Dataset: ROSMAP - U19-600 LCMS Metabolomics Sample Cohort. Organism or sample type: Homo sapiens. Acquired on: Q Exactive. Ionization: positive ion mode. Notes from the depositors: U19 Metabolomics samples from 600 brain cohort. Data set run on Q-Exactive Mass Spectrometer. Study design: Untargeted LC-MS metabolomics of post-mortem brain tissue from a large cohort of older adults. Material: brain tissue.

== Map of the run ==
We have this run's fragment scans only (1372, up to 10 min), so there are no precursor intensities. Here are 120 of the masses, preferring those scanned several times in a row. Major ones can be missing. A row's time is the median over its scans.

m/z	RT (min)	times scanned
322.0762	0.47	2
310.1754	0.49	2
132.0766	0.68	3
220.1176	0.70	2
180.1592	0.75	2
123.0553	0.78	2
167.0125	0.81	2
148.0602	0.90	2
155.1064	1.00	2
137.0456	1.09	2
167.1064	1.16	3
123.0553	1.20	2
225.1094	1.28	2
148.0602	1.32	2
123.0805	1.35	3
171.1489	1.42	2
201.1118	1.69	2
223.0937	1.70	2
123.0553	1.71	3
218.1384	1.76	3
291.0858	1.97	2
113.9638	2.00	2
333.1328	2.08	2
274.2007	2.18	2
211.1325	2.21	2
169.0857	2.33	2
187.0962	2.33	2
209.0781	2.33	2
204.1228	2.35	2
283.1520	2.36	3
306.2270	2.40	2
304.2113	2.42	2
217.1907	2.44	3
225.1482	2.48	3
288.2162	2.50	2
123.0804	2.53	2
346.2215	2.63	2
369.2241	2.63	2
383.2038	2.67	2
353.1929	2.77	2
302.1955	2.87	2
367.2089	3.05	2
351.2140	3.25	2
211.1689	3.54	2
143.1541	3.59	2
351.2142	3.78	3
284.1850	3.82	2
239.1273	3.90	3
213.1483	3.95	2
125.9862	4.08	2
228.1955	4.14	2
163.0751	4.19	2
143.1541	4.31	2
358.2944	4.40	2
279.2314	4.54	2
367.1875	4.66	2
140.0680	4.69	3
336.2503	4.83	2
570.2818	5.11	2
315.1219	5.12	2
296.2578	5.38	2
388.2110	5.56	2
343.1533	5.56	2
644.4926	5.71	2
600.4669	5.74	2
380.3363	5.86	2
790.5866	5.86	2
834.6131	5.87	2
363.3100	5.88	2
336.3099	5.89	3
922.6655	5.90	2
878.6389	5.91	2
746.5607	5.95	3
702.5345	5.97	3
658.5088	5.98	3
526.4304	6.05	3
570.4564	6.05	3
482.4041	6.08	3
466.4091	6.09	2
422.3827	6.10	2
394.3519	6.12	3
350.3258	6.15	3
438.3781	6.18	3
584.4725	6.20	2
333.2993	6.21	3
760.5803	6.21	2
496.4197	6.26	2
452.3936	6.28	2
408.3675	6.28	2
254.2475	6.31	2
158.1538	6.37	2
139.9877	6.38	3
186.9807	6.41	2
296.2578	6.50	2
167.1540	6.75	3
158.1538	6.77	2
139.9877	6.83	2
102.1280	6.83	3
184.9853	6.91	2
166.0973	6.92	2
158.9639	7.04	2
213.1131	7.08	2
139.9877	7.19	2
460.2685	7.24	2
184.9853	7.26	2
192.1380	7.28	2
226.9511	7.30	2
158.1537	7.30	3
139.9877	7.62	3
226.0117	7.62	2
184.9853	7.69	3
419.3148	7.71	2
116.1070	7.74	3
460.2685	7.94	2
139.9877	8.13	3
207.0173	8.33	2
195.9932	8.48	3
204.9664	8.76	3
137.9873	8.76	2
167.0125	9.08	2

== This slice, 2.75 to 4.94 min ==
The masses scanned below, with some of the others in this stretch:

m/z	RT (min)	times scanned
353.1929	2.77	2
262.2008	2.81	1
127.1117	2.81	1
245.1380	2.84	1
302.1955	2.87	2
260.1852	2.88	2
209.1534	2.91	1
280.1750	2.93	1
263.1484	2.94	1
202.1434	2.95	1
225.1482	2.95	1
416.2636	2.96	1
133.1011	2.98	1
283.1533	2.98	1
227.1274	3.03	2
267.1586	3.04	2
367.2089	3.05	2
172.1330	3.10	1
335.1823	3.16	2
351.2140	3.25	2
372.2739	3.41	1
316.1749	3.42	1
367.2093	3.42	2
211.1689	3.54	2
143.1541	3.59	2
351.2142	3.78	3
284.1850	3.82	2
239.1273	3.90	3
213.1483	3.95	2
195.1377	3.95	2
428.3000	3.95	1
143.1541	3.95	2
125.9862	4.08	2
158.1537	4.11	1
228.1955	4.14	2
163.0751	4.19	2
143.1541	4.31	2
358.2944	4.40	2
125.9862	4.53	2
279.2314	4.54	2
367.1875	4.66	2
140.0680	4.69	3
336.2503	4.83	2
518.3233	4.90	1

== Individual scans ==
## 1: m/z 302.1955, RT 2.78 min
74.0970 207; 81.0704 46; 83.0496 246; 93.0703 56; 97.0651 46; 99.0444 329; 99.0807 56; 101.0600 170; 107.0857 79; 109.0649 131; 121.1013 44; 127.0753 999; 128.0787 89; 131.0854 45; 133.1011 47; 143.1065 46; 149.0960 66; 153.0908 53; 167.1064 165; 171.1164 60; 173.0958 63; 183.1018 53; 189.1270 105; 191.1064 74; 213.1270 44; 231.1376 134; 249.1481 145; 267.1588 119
Composition C15H28NO5+; not identified further.
Fragment ions:
- 81.0704 C6H9+
- 83.0496 C5H7O+
- 93.0703 C7H9+
- 97.0651 C6H9O+
- 99.0444 C5H7O2+
- 99.0807 C6H11O+
- 101.0600 C5H9O2+
- 107.0857 C8H11+ (C7H17NO5 lost)
- 109.0649 C7H9O+ (C8H19NO4 lost)
- 121.1013 C9H13+ (C6H15NO5 lost)
- 127.0753 C7H11O2+ (C8H17NO3 lost)
- 131.0854 C10H11+
- 133.1011 C10H13+
- 143.1065 C8H15O2+ (C7H13NO3 lost)
- 149.0960 C10H13O+
- 153.0908 C9H13O2+ (C6H15NO3 lost)
- 167.1064 C10H15O2+ (C5H13NO3 lost)
- 171.1164 C13H15+
- 173.0958 C12H13O+
- 183.1018 C10H15O3+ (C5H13NO2 lost)
- 189.1270 C13H17O+
- 191.1064 C12H15O2+
- 213.1270 C15H17O+
- 231.1376 C15H19O2+
- 249.1481 C15H21O3+ (2 H2O + NH3 lost)
- 267.1588 C15H23O4+ (H2O + NH3 lost)

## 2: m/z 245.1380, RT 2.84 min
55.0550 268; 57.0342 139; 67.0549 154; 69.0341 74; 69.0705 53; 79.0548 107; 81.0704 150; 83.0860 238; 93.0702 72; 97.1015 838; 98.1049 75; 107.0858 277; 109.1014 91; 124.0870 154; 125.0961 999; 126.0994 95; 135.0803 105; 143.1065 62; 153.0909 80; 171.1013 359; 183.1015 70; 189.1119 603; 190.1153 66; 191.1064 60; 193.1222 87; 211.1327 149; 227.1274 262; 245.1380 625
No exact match. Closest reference: Diethyl 2-methyl-3-oxosuccinate, CCOC(=O)C(=O)C(C)C(=O)OCC ([M+H]+ 203.0914), shifted by +42.0470 (+C3H6). So [M+H]+ of C12H20O5. The link is tentative.
Fragment ions:
- 55.0550 C4H7+ (C8H14O5 lost)
- 57.0342 C3H5O+ (C9H16O4 lost)
- 67.0549 C5H7+ (C7H14O5 lost)
- 69.0341 C4H5O+ (C8H16O4 lost)
- 69.0705 C5H9+ (C7H12O5 lost)
- 79.0548 C6H7+ (C6H14O5 lost)
- 81.0704 C6H9+ (C6H12O5 lost)
- 83.0860 C6H11+ (C6H10O5 lost)
- 93.0702 C7H9+ (C5H12O5 lost)
- 97.1015 C7H13+ (C5H8O5 lost)
- 107.0858 C8H11+ (C4H10O5 lost)
- 109.1014 C8H13+ (C4H8O5 lost)
- 125.0961 C8H13O+ (C4H8O4 lost)
- 135.0803 C9H11O+
- 153.0909 C9H13O2+ (C3H8O3 lost)
- 171.1013 C9H15O3+ (C3H6O2 lost)
- 189.1119 C9H17O4+ (C3H4O lost)
- 245.1380 C12H21O5+ precursor

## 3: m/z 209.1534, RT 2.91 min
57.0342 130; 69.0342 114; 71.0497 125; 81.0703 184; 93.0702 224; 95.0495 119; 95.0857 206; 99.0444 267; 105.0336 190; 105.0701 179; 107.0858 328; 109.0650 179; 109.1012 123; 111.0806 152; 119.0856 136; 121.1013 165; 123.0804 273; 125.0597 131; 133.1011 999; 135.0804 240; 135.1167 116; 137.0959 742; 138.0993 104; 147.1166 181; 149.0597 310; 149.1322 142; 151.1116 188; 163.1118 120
Composition C13H21O2+; not identified further.
Fragment ions:
- 57.0342 C3H5O+ (C10H16O lost)
- 69.0342 C4H5O+ (C9H16O lost)
- 71.0497 C4H7O+ (C9H14O lost)
- 81.0703 C6H9+ (C7H12O2 lost)
- 93.0702 C7H9+ (C6H12O2 lost)
- 95.0495 C6H7O+ (C7H14O lost)
- 95.0857 C7H11+ (C6H10O2 lost)
- 99.0444 C5H7O2+ (C8H14 lost)
- 105.0336 C7H5O+
- 105.0701 C8H9+ (C5H12O2 lost)
- 107.0858 C8H11+ (C5H10O2 lost)
- 109.0650 C7H9O+ (C6H12O lost)
- 109.1012 C8H13+ (C5H8O2 lost)
- 111.0806 C7H11O+ (C6H10O lost)
- 119.0856 C9H11+ (C4H10O2 lost)
- 121.1013 C9H13+ (C4H8O2 lost)
- 123.0804 C8H11O+ (C5H10O lost)
- 125.0597 C7H9O2+ (C6H12 lost)
- 133.1011 C10H13+ (C3H8O2 lost)
- 135.0804 C9H11O+ (C4H10O lost)
- 135.1167 C10H15+ (C3H6O2 lost)
- 137.0959 C9H13O+ (C4H8O lost)
- 147.1166 C11H15+ (C2H6O2 lost)
- 149.1322 C11H17+ (C2H4O2 lost)
- 151.1116 C10H15O+ (C3H6O lost)
- 163.1118 C11H15O+ (C2H6O lost)

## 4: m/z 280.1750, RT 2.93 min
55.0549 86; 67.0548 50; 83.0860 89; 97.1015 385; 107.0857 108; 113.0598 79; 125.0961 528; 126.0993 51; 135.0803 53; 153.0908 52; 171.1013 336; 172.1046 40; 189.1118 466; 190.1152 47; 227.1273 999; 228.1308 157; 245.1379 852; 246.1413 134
Ion C12H26NO6+, likely [M+NH4]+ of C12H22O6; structure open.
Fragment ions:
- 55.0549 C4H7+
- 67.0548 C5H7+
- 83.0860 C6H11+ (C6H15NO6 lost)
- 97.1015 C7H13+ (C5H13NO6 lost)
- 107.0857 C8H11+
- 113.0598 C6H9O2+
- 125.0961 C8H13O+
- 135.0803 C9H11O+
- 153.0908 C9H13O2+
- 171.1013 C9H15O3+
- 189.1118 C9H17O4+ (C3H9NO2 lost)
- 227.1273 C12H19O4+ (2 H2O + NH3 lost)
- 245.1379 C12H21O5+ (H2O + NH3 lost)

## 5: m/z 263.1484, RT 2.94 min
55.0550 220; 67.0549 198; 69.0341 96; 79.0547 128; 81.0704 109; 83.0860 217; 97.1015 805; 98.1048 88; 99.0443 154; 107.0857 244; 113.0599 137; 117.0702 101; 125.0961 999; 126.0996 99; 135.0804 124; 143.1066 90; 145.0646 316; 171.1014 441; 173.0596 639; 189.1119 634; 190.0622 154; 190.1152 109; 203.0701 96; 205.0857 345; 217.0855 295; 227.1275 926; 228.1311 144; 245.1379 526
Elutes with scan 4, and together they fit one molecule, C12H22O6, as [M+NH4]+ there and [M+H]+ here. [M+H]+ of C12H22O6. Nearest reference: MG 9:1;O2; the fit is partial.
Fragment ions:
- 55.0550 C4H7+
- 67.0549 C5H7+ (C7H16O6 lost)
- 69.0341 C4H5O+ (C8H18O5 lost)
- 79.0547 C6H7+
- 81.0704 C6H9+ (C6H14O6 lost)
- 83.0860 C6H11+ (C6H12O6 lost)
- 97.1015 C7H13+ (C5H10O6 lost)
- 107.0857 C8H11+
- 117.0702 C9H9+
- 125.0961 C8H13O+ (C4H10O5 lost)
- 135.0804 C9H11O+
- 143.1066 C8H15O2+ (C4H8O4 lost)
- 171.1014 C9H15O3+ (C3H8O3 lost)
- 189.1119 C9H17O4+ (C3H6O2 lost)
- 227.1275 C12H19O4+ (2 H2O lost)
- 245.1379 C12H21O5+ (H2O lost)

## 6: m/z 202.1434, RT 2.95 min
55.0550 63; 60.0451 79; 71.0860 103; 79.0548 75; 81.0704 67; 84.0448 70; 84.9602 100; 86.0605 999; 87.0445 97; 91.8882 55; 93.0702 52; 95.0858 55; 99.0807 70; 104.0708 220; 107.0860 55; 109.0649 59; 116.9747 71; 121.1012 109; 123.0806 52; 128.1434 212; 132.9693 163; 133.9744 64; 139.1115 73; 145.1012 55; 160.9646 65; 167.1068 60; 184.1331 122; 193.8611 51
Ion C10H20NO3+, likely [M+H]+ of C10H19NO3; structure open.
Fragment ions:
- 55.0550 C4H7+ (C6H13NO3 lost)
- 60.0451 C2H6NO+ (C8H14O2 lost)
- 71.0860 C5H11+ (C5H9NO3 lost)
- 79.0548 C6H7+
- 81.0704 C6H9+ (C4H11NO3 lost)
- 84.0448 C4H6NO+ (C6H14O2 lost)
- 86.0605 C4H8NO+ (C6H12O2 lost)
- 87.0445 C4H7O2+ (C6H13NO lost)
- 93.0702 C7H9+
- 95.0858 C7H11+ (C3H9NO3 lost)
- 99.0807 C6H11O+ (C4H9NO2 lost)
- 104.0708 C4H10NO2+ (C6H10O lost)
- 107.0860 C8H11+
- 109.0649 C7H9O+
- 121.1012 C9H13+
- 123.0806 C8H11O+
- 128.1434 C8H18N+ (C2H2O3 lost)
- 139.1115 C9H15O+ (CH5NO2 lost)
- 167.1068 C10H15O2+ (H2O + NH3 lost)
- 184.1331 C10H18NO2+ (H2O lost)

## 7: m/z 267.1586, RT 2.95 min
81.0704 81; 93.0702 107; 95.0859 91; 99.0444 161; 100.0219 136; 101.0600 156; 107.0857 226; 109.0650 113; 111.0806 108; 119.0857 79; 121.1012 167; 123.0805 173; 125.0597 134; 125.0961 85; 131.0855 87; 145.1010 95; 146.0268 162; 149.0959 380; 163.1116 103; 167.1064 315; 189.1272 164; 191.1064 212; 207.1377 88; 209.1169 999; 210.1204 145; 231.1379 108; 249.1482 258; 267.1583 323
Composition C15H23O4+; not identified further.
Fragment ions:
- 81.0704 C6H9+ (C9H14O4 lost)
- 93.0702 C7H9+ (C8H14O4 lost)
- 95.0859 C7H11+ (C8H12O4 lost)
- 99.0444 C5H7O2+ (C10H16O2 lost)
- 101.0600 C5H9O2+ (C10H14O2 lost)
- 107.0857 C8H11+ (C7H12O4 lost)
- 109.0650 C7H9O+ (C8H14O3 lost)
- 111.0806 C7H11O+ (C8H12O3 lost)
- 119.0857 C9H11+ (C6H12O4 lost)
- 121.1012 C9H13+ (C6H10O4 lost)
- 123.0805 C8H11O+ (C7H12O3 lost)
- 125.0597 C7H9O2+ (C8H14O2 lost)
- 125.0961 C8H13O+ (C7H10O3 lost)
- 131.0855 C10H11+ (C5H12O4 lost)
- 145.1010 C11H13+ (C4H10O4 lost)
- 149.0959 C10H13O+ (C5H10O3 lost)
- 163.1116 C11H15O+ (C4H8O3 lost)
- 167.1064 C10H15O2+ (C5H8O2 lost)
- 189.1272 C13H17O+ (C2H6O3 lost)
- 191.1064 C12H15O2+ (C3H8O2 lost)
- 207.1377 C13H19O2+ (C2H4O2 lost)
- 209.1169 C12H17O3+ (C3H6O lost)
- 231.1379 C15H19O2+ (2 H2O lost)
- 249.1482 C15H21O3+ (H2O lost)
- 267.1583 C15H23O4+ precursor

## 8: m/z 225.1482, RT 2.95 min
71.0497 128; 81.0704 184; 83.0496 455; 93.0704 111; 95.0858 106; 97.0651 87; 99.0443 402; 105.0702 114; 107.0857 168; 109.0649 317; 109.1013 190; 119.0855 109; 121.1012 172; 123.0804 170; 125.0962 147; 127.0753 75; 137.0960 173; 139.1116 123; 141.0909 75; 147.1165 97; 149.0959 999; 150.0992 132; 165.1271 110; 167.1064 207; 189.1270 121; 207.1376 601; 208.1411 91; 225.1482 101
Composition C13H21O3+; not identified further.
Fragment ions:
- 71.0497 C4H7O+ (C9H14O2 lost)
- 81.0704 C6H9+ (C7H12O3 lost)
- 83.0496 C5H7O+ (C8H14O2 lost)
- 93.0704 C7H9+ (C6H12O3 lost)
- 95.0858 C7H11+ (C6H10O3 lost)
- 97.0651 C6H9O+ (C7H12O2 lost)
- 99.0443 C5H7O2+ (C8H14O lost)
- 105.0702 C8H9+ (C5H12O3 lost)
- 107.0857 C8H11+ (C5H10O3 lost)
- 109.0649 C7H9O+ (C6H12O2 lost)
- 109.1013 C8H13+ (C5H8O3 lost)
- 119.0855 C9H11+ (C4H10O3 lost)
- 121.1012 C9H13+ (C4H8O3 lost)
- 123.0804 C8H11O+ (C5H10O2 lost)
- 125.0962 C8H13O+ (C5H8O2 lost)
- 127.0753 C7H11O2+ (C6H10O lost)
- 137.0960 C9H13O+ (C4H8O2 lost)
- 139.1116 C9H15O+ (C4H6O2 lost)
- 141.0909 C8H13O2+ (C5H8O lost)
- 147.1165 C11H15+ (C2H6O3 lost)
- 149.0959 C10H13O+ (C3H8O2 lost)
- 165.1271 C11H17O+ (C2H4O2 lost)
- 167.1064 C10H15O2+ (C3H6O lost)
- 189.1270 C13H17O+ (2 H2O lost)
- 207.1376 C13H19O2+ (H2O lost)
- 225.1482 C13H21O3+ precursor

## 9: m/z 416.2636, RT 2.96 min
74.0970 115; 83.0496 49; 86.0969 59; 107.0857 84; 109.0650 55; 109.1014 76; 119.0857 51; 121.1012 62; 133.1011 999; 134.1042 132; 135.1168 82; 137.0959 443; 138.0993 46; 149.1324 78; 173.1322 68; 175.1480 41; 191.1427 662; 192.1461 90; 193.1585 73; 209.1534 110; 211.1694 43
Ion C21H38NO7+, likely [M+NH4]+ of C21H34O7; structure open.
Fragment ions:
- 83.0496 C5H7O+
- 107.0857 C8H11+
- 109.0650 C7H9O+
- 109.1014 C8H13+
- 119.0857 C9H11+
- 121.1012 C9H13+
- 133.1011 C10H13+
- 135.1168 C10H15+
- 137.0959 C9H13O+
- 149.1324 C11H17+
- 173.1322 C13H17+
- 175.1480 C13H19+
- 191.1427 C13H19O+
- 193.1585 C13H21O+
- 209.1534 C13H21O2+
- 211.1694 C13H23O2+

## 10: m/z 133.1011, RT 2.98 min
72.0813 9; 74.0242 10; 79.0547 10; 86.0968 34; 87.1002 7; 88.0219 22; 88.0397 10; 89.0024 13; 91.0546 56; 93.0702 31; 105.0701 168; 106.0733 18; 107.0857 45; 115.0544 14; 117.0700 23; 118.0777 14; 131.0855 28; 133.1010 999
Precursor ion composition C10H13+; no structure assigned.
Fragment ions:
- 79.0547 C6H7+ (C4H6 lost)
- 91.0546 C7H7+ (C3H6 lost)
- 93.0702 C7H9+ (C3H4 lost)
- 105.0701 C8H9+ (C2H4 lost)
- 107.0857 C8H11+ (C2H2 lost)
- 117.0700 C9H9+ (CH4 lost)
- 133.1010 C10H13+ precursor

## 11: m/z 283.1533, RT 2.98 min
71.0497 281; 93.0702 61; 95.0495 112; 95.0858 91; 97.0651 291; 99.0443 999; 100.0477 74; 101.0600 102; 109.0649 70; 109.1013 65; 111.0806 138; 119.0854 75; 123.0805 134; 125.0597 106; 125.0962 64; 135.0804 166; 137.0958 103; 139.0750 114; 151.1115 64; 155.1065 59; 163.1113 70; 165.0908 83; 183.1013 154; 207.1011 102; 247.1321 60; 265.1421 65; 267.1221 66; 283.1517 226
Composition C15H23O5+; not identified further.
Fragment ions:
- 71.0497 C4H7O+
- 93.0702 C7H9+ (C8H14O5 lost)
- 95.0495 C6H7O+ (C9H16O4 lost)
- 95.0858 C7H11+ (C8H12O5 lost)
- 97.0651 C6H9O+ (C9H14O4 lost)
- 99.0443 C5H7O2+ (C10H16O3 lost)
- 101.0600 C5H9O2+ (C10H14O3 lost)
- 109.0649 C7H9O+ (C8H14O4 lost)
- 109.1013 C8H13+ (C7H10O5 lost)
- 111.0806 C7H11O+ (C8H12O4 lost)
- 119.0854 C9H11+ (C6H12O5 lost)
- 123.0805 C8H11O+ (C7H12O4 lost)
- 125.0597 C7H9O2+ (C8H14O3 lost)
- 125.0962 C8H13O+ (C7H10O4 lost)
- 135.0804 C9H11O+ (C6H12O4 lost)
- 137.0958 C9H13O+ (C6H10O4 lost)
- 139.0750 C8H11O2+ (C7H12O3 lost)
- 151.1115 C10H15O+ (C5H8O4 lost)
- 155.1065 C9H15O2+ (C6H8O3 lost)
- 163.1113 C11H15O+ (C4H8O4 lost)
- 165.0908 C10H13O2+ (C5H10O3 lost)
- 183.1013 C10H15O3+ (C5H8O2 lost)
- 207.1011 C12H15O3+ (C3H8O2 lost)
- 247.1321 C15H19O3+ (2 H2O lost)
- 267.1221 C14H19O5+ (CH4 lost)
- 283.1517 C15H23O5+ precursor
Chance of each structure for C15H22O5 [M+H]+:
- 2,5,8,11,14-Pentadecanepentone, CC(=O)CCC(=O)CCC(=O)CCC(=O)CCC(C)=O: 13%
- 4,4-bis(2-oxopropyl)nonane-2,5,8-trione, CC(=O)CCC(=O)C(CC(C)=O)(CC(C)=O)CC(C)=O: 7%
- something else: 80%

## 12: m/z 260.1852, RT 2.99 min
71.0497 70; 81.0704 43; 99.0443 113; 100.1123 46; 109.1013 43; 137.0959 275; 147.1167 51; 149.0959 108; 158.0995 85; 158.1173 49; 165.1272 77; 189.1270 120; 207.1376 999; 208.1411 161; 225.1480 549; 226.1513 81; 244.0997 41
Ion C13H26NO4+, likely [M+NH4]+ of C13H22O4; structure open.
Fragment ions:
- 71.0497 C4H7O+ (C9H19NO3 lost)
- 81.0704 C6H9+ (C7H17NO4 lost)
- 99.0443 C5H7O2+ (C8H19NO2 lost)
- 109.1013 C8H13+ (C5H13NO4 lost)
- 137.0959 C9H13O+
- 147.1167 C11H15+
- 149.0959 C10H13O+
- 158.1173 C8H16NO2+ (C5H10O2 lost)
- 165.1272 C11H17O+
- 189.1270 C13H17O+
- 207.1376 C13H19O2+ (2 H2O + NH3 lost)
- 225.1480 C13H21O3+ (H2O + NH3 lost)

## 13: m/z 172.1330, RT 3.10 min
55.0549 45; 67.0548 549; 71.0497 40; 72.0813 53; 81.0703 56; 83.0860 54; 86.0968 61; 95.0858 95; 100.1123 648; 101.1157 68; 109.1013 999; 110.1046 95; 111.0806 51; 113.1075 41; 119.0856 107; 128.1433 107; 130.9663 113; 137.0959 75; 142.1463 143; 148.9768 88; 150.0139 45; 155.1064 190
Composition C9H18NO2+; not identified further.
Fragment ions:
- 55.0549 C4H7+ (C5H11NO2 lost)
- 67.0548 C5H7+ (C4H11NO2 lost)
- 71.0497 C4H7O+ (C5H11NO lost)
- 81.0703 C6H9+ (C3H9NO2 lost)
- 83.0860 C6H11+ (C3H7NO2 lost)
- 95.0858 C7H11+ (C2H7NO2 lost)
- 109.1013 C8H13+ (CH5NO2 lost)
- 111.0806 C7H11O+ (C2H7NO lost)
- 119.0856 C9H11+ (2 H2O + NH3 lost)
- 137.0959 C9H13O+ (H2O + NH3 lost)
- 155.1064 C9H15O2+ (NH3 lost)

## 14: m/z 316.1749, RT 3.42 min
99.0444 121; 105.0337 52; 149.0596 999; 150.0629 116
Ion C15H26NO6+, likely [M+NH4]+ of C15H22O6; structure open.
Fragment ions:
- 99.0444 C5H7O2+
- 105.0337 C7H5O+
- 149.0596 C9H9O2+
Chance of each structure for C15H22O6 [M+NH4]+:
- 2-[2-[2-(2-hydroxyethoxy)ethoxy]ethoxy]ethyl benzoate, O=C(OCCOCCOCCOCCO)c1ccccc1: 35%
- something else: 65%

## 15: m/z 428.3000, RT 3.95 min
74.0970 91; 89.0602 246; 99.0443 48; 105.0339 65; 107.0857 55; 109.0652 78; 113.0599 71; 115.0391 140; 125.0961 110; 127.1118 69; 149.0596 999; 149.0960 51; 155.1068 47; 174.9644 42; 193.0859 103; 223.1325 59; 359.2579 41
Ion C23H42NO6+, likely [M+NH4]+ of C23H38O6; structure open.
Fragment ions:
- 99.0443 C5H7O2+
- 105.0339 C7H5O+
- 107.0857 C8H11+
- 109.0652 C7H9O+
- 113.0599 C6H9O2+
- 115.0391 C5H7O3+
- 125.0961 C8H13O+
- 127.1118 C8H15O+
- 149.0596 C9H9O2+
- 149.0960 C10H13O+
- 155.1068 C9H15O2+
- 193.0859 C11H13O3+
- 223.1325 C13H19O3+
Chance of each structure for C23H38O6 [M+NH4]+:
- 2-[2-[2-(2-octoxyethoxy)ethoxy]ethoxy]ethyl benzoate, CCCCCCCCOCCOCCOCCOCCOC(=O)c1ccccc1 (in silico): 21%
- CC(C)(C)c1cc(CCC(=O)OCCOCCOCCO)cc(C(C)(C)C)c1O: 3%
- something else: 76%

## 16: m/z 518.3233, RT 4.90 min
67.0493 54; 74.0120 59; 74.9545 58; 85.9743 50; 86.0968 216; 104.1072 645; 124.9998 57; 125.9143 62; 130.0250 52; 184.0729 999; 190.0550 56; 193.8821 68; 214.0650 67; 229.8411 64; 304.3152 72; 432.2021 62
Level 3: LPC 18:3 | C26H48NO7P | [M+H]+.
Fragment ions:
- 86.0968 C5H12N+
- 104.1072 C5H14NO+
- 124.9998 C2H6O4P+
- 184.0729 C5H15NO4P+

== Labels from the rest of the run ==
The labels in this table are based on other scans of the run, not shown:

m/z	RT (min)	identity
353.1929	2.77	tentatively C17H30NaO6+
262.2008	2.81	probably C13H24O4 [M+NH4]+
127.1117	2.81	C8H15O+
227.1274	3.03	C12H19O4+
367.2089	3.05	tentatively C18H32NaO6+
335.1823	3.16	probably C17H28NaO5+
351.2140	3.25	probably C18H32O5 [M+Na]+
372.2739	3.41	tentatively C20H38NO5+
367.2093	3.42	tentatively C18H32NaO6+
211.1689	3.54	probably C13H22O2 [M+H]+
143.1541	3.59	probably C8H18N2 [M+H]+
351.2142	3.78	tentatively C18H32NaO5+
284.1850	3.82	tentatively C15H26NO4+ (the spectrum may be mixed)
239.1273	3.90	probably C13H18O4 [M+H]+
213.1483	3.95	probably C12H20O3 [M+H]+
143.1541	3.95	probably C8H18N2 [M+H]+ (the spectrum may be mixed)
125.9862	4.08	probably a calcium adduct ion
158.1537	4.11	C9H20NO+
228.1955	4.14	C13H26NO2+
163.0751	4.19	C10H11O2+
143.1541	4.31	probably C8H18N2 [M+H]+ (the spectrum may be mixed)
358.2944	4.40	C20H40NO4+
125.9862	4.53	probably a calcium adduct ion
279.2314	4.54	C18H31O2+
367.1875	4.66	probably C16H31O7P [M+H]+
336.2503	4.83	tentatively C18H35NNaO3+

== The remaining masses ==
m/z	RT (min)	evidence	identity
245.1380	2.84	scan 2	probably C12H20O5 [M+H]+
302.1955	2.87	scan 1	C15H28NO5+
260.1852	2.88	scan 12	probably C13H22O4 [M+NH4]+
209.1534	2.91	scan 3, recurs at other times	C13H21O2+ (perhaps background, or a peak's tail)
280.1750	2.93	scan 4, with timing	probably [M+NH4]+ of the molecule that gives 263.1484 (tentatively MG 9:1;O2 or an isomer)
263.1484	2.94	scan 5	tentatively MG 9:1;O2 or an isomer, C12H22O6 [M+H]+
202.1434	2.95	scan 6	probably C10H19NO3 [M+H]+
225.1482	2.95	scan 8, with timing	probably [M+H-H2O]+ of the molecule that gives 260.1852 (C13H22O4)
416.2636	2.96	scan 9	probably C21H34O7 [M+NH4]+
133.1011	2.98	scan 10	C10H13+
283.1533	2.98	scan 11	C15H23O5+
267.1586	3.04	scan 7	C15H23O4+
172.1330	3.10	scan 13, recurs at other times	C9H18NO2+ (perhaps background, or a peak's tail)
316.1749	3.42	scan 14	probably C15H22O6 [M+NH4]+
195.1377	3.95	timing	probably [M+H-H2O]+ of the molecule that gives 213.1483 (C12H20O3)
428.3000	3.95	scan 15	probably C23H38O6 [M+NH4]+
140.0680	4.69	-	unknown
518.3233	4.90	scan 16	LPC 18:3, C26H48NO7P [M+H]+

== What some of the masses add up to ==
- At 2.88 min, 2 masses probably come from one molecule, C13H22O4: 260.1852 [M+NH4]+ and 225.1482 [M+H-H2O]+.
- At 2.94 min, 2 masses probably come from one molecule, tentatively MG 9:1;O2 or an isomer (C12H22O6): 263.1484 [M+H]+ and 280.1750 [M+NH4]+.
- At 3.95 min, 2 masses probably come from one molecule, C12H20O3: 213.1483 [M+H]+ and 195.1377 [M+H-H2O]+.